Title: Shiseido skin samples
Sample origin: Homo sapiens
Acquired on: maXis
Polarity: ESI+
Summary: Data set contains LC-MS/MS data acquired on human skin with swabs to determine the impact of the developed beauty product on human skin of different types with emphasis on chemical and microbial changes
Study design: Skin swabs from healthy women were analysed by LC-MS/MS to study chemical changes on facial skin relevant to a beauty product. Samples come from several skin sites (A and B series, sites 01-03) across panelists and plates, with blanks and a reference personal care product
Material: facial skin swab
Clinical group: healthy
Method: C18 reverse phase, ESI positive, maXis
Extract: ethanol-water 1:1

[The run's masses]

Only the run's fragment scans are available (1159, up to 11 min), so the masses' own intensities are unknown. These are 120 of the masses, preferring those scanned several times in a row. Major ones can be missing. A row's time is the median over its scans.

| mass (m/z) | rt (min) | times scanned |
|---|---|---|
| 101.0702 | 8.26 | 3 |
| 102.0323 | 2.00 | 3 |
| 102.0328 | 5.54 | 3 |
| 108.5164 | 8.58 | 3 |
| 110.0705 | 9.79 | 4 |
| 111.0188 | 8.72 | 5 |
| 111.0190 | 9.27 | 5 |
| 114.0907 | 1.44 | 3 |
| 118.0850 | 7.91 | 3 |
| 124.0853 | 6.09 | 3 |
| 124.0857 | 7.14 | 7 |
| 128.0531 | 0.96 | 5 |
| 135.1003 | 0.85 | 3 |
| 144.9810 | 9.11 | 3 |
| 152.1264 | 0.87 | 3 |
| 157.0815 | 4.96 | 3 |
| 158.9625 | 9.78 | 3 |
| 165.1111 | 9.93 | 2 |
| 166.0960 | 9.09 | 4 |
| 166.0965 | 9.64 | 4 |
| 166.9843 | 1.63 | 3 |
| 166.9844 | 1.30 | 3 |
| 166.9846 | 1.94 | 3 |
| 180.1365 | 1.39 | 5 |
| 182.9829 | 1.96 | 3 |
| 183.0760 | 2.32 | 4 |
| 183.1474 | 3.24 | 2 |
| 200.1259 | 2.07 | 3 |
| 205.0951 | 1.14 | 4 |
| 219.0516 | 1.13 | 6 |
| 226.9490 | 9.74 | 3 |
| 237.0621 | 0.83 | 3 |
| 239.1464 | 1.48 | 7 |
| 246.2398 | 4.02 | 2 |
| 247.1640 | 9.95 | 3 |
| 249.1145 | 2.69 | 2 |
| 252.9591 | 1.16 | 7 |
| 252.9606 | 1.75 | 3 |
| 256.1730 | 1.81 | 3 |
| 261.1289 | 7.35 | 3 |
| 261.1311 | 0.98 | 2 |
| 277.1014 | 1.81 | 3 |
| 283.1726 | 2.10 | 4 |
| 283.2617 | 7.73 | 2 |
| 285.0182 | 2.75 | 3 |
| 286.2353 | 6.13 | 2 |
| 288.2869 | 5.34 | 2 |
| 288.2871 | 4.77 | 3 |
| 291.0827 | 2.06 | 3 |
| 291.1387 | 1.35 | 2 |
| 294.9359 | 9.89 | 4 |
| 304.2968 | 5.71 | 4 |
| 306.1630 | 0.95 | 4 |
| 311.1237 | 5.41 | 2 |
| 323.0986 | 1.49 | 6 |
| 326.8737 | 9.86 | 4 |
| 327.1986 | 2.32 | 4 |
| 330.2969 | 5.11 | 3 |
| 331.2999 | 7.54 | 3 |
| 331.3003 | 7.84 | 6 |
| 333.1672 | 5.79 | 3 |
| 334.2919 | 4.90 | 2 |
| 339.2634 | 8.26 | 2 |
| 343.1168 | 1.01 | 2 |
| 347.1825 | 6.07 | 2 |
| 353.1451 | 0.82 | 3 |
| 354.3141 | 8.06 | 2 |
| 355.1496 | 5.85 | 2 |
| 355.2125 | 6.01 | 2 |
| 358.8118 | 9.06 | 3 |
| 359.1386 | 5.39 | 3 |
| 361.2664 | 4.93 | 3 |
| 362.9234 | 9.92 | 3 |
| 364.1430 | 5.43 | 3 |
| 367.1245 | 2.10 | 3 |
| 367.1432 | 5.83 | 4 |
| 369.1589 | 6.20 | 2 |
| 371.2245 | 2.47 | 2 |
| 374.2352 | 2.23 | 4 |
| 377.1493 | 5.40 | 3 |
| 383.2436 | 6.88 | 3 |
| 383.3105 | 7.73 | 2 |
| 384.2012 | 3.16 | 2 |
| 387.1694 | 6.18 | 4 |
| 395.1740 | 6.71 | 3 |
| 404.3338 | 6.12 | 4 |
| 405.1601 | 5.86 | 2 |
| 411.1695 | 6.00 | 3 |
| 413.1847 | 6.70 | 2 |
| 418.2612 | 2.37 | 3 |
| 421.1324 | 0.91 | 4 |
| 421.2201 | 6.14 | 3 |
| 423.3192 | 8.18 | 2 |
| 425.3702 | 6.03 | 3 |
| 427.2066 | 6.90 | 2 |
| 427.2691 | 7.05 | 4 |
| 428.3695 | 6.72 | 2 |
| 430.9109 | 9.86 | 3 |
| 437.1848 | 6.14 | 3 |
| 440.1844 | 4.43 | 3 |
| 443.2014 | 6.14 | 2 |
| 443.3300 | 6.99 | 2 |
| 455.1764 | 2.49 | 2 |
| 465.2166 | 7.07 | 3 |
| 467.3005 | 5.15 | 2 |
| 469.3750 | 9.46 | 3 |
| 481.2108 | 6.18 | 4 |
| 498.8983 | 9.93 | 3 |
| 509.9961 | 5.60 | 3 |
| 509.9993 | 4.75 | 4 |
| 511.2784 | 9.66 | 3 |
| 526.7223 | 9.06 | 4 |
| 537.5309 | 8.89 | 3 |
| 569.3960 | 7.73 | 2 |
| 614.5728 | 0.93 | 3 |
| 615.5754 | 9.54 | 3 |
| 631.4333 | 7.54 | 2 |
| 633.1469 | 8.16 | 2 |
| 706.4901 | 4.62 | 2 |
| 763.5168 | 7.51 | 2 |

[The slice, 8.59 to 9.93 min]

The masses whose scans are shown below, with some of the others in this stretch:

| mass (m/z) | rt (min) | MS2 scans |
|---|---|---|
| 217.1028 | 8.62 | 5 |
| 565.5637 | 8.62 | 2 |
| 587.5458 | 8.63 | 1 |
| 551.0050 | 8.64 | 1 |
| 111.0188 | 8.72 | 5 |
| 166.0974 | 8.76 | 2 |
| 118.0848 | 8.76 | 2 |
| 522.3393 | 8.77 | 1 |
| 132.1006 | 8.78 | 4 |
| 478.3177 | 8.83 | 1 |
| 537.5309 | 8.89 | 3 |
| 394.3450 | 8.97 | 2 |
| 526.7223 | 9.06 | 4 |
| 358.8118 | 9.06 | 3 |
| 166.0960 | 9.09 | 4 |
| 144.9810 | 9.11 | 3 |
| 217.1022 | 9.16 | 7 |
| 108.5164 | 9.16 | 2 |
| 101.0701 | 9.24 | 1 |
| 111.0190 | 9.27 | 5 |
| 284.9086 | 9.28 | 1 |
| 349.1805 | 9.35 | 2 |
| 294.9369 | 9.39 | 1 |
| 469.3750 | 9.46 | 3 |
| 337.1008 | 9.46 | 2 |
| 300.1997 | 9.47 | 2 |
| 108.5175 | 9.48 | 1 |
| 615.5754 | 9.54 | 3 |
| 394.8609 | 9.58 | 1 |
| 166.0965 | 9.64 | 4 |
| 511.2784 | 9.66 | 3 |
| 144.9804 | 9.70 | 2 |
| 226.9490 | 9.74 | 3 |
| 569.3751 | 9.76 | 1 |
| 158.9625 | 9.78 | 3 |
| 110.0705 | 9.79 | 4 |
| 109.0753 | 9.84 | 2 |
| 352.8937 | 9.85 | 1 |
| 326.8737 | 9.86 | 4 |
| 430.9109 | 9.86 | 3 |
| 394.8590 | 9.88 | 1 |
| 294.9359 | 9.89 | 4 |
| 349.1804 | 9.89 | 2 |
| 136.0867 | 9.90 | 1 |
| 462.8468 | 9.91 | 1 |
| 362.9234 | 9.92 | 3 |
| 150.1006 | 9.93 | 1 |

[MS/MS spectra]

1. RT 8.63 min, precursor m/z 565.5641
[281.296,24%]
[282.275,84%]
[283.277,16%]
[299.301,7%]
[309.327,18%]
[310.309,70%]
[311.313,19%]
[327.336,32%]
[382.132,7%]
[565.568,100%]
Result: Composition C36H73N2O2+; not identified further. Likely class: Fatty Acyls. A better scan would help confirm this.
Fragment ions:
  565.568 = C36H73N2O2+ (precursor)
  327.336 = C20H43N2O+
  310.309 = C20H40NO+
  309.327 = C20H41N2+
  281.296 = C18H37N2+

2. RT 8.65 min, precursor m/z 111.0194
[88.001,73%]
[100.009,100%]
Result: Tentative composition C2H8O3P+. A better scan would help confirm this.

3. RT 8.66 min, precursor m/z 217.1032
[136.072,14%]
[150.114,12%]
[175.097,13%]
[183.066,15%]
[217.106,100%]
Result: Reads as inorganic or metal-containing ion. A better scan would help confirm this.

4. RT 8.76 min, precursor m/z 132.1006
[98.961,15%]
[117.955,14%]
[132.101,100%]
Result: Composition C6H14NO2+; not identified further. A better scan would help confirm this.

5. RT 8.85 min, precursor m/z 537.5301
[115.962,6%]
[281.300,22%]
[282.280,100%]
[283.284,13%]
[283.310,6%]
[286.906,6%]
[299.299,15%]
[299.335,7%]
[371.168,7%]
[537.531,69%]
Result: [M+H]+ of C34H68N2O2; probably N-[2-(hexadecanoylamino)ethyl]hexadecanamide, CCCCCCCCCCCCCCCC(=O)NCCNC(=O)CCCCCCCCCCCCCCC or a near isomer.
Fragment ions:
  537.531 = C34H69N2O2+ (precursor)
  299.335 = C20H43O+
  283.310 = C18H39N2+
  282.280 = C18H36NO+

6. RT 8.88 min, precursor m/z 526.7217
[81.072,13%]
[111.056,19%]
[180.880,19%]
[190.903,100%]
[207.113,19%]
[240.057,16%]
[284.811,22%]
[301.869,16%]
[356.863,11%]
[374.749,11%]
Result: Reads as inorganic or metal-containing ion. A better scan would help confirm this.

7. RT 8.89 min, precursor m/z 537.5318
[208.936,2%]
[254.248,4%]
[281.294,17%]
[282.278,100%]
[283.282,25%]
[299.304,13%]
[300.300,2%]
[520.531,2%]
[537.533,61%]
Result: Tentatively N-[2-(hexadecanoylamino)ethyl]hexadecanamide, CCCCCCCCCCCCCCCC(=O)NCCNC(=O)CCCCCCCCCCCCCCC or a related isomer (C34H68N2O2, [M+H]+). Likely class: Fatty Acyls.
Fragment ions:
  537.533 = C34H69N2O2+ (precursor)
  299.304 = C18H39N2O+
  282.278 = C18H36NO+
  281.294 = C18H37N2+
  254.248 = C16H32NO+

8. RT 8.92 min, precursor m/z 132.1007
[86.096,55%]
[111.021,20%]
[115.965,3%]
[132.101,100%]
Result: Likely formula C6H13NO2 ([M+H]+, ion C6H14NO2+). A better scan would help confirm this.
Fragment ions:
  132.101 = C6H14NO2+ (precursor)
  86.096 = C5H12N+ loss of CH2O2
Possible structures for C6H13NO2 [M+H]+ (probability):
  25% Isoleucine, CCC(C)C(N)C(=O)O
  3% Leucine, CC(C)CC(N)C(=O)O
  72% none of these

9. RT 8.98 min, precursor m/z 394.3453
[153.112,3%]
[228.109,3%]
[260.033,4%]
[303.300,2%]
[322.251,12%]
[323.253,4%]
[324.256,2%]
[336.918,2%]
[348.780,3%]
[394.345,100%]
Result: Tentative composition C28H44N+. A better scan would help confirm this.

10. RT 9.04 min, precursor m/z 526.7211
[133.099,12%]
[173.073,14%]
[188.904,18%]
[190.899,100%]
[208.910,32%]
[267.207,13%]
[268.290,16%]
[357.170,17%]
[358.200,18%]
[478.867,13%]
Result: Reads as inorganic or metal-containing ion. A better scan would help confirm this.

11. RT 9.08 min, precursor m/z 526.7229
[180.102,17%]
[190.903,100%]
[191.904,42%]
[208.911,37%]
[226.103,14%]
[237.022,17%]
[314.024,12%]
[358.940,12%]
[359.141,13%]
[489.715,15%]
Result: Reads as inorganic or metal-containing ion. A better scan would help confirm this.

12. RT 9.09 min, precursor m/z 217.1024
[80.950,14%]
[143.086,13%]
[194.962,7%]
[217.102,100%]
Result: Reads as inorganic or metal-containing ion. A better scan would help confirm this.

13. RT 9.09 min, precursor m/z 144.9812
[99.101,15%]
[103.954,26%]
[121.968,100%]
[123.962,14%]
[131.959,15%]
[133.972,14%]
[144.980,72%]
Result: Reads as inorganic or metal-containing ion.

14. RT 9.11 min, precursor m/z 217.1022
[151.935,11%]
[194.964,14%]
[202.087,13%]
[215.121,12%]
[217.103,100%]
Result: Reads as inorganic or metal-containing ion. A better scan would help confirm this.

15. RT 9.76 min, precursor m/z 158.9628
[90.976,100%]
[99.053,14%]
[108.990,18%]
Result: Reads as salt cluster ion.

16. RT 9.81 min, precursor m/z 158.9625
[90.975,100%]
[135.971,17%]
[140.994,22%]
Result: Reads as salt cluster ion. A better scan would help confirm this.

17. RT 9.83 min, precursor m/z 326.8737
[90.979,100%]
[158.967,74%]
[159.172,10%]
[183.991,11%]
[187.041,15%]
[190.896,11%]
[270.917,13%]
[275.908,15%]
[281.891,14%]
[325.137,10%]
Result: Reads as inorganic or metal-containing ion. A better scan would help confirm this.

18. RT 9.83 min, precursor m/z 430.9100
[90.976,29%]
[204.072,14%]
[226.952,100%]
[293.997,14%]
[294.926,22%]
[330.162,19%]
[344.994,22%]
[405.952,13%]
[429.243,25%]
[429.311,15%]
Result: Reads as salt cluster ion. A better scan would help confirm this.

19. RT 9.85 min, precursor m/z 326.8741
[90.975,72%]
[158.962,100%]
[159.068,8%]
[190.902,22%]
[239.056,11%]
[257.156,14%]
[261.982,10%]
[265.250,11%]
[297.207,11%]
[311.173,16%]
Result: Reads as inorganic or metal-containing ion.

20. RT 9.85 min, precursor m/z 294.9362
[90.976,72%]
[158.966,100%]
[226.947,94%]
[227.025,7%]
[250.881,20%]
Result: Reads as salt cluster ion.

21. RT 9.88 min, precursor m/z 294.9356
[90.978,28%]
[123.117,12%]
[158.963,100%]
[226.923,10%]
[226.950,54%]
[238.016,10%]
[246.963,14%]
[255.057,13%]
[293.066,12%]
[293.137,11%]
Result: Reads as salt cluster ion. A better scan would help confirm this.

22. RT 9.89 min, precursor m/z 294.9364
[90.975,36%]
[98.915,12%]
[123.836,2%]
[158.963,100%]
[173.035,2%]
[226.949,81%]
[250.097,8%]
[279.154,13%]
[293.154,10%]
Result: Reads as salt cluster ion.

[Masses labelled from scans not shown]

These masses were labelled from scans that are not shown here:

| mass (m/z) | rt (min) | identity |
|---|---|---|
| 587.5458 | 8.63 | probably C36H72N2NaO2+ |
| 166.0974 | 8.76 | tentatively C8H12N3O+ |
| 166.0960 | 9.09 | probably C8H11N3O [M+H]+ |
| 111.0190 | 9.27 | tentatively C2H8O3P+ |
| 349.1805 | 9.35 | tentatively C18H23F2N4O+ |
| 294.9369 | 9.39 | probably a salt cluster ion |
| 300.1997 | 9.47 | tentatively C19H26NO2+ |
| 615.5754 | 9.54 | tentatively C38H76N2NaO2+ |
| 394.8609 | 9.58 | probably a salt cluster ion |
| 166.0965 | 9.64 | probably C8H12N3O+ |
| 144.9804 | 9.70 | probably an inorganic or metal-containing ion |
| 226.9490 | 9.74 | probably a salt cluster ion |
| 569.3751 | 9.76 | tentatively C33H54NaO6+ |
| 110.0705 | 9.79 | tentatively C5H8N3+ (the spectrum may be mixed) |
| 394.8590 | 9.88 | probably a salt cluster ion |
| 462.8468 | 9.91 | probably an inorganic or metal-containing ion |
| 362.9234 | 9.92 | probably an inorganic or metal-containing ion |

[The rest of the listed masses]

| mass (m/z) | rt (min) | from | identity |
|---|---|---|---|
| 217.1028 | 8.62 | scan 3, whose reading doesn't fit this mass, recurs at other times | no label (perhaps background, or a peak's tail) |
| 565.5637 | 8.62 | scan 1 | probably C36H73N2O2+ |
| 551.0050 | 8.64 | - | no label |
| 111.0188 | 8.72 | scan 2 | tentatively C2H8O3P+ |
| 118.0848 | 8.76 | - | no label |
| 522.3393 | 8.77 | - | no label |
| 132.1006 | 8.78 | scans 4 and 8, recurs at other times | probably C6H13NO2 [M+H]+ (perhaps background, or a peak's tail) |
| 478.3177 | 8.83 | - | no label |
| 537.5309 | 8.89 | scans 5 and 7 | likely N-[2-(hexadecanoylamino)ethyl]hexadecanamide or an isomer, C34H68N2O2 [M+H]+, usually a lab contaminant |
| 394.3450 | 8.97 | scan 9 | tentatively C28H44N+ |
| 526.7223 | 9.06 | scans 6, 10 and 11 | probably an inorganic or metal-containing ion |
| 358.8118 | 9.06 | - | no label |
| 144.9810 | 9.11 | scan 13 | probably an inorganic or metal-containing ion |
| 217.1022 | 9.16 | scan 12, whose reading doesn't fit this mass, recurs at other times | no label (perhaps background, or a peak's tail) |
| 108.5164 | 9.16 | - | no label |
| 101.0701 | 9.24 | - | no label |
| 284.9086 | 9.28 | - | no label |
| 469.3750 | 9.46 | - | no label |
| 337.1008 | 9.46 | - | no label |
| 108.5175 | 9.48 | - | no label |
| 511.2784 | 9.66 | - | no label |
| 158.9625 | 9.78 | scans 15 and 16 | probably a salt cluster ion |
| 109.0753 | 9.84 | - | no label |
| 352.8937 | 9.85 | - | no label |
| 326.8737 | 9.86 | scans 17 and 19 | probably an inorganic or metal-containing ion |
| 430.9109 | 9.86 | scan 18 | probably a salt cluster ion |
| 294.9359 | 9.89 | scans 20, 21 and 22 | probably a salt cluster ion |
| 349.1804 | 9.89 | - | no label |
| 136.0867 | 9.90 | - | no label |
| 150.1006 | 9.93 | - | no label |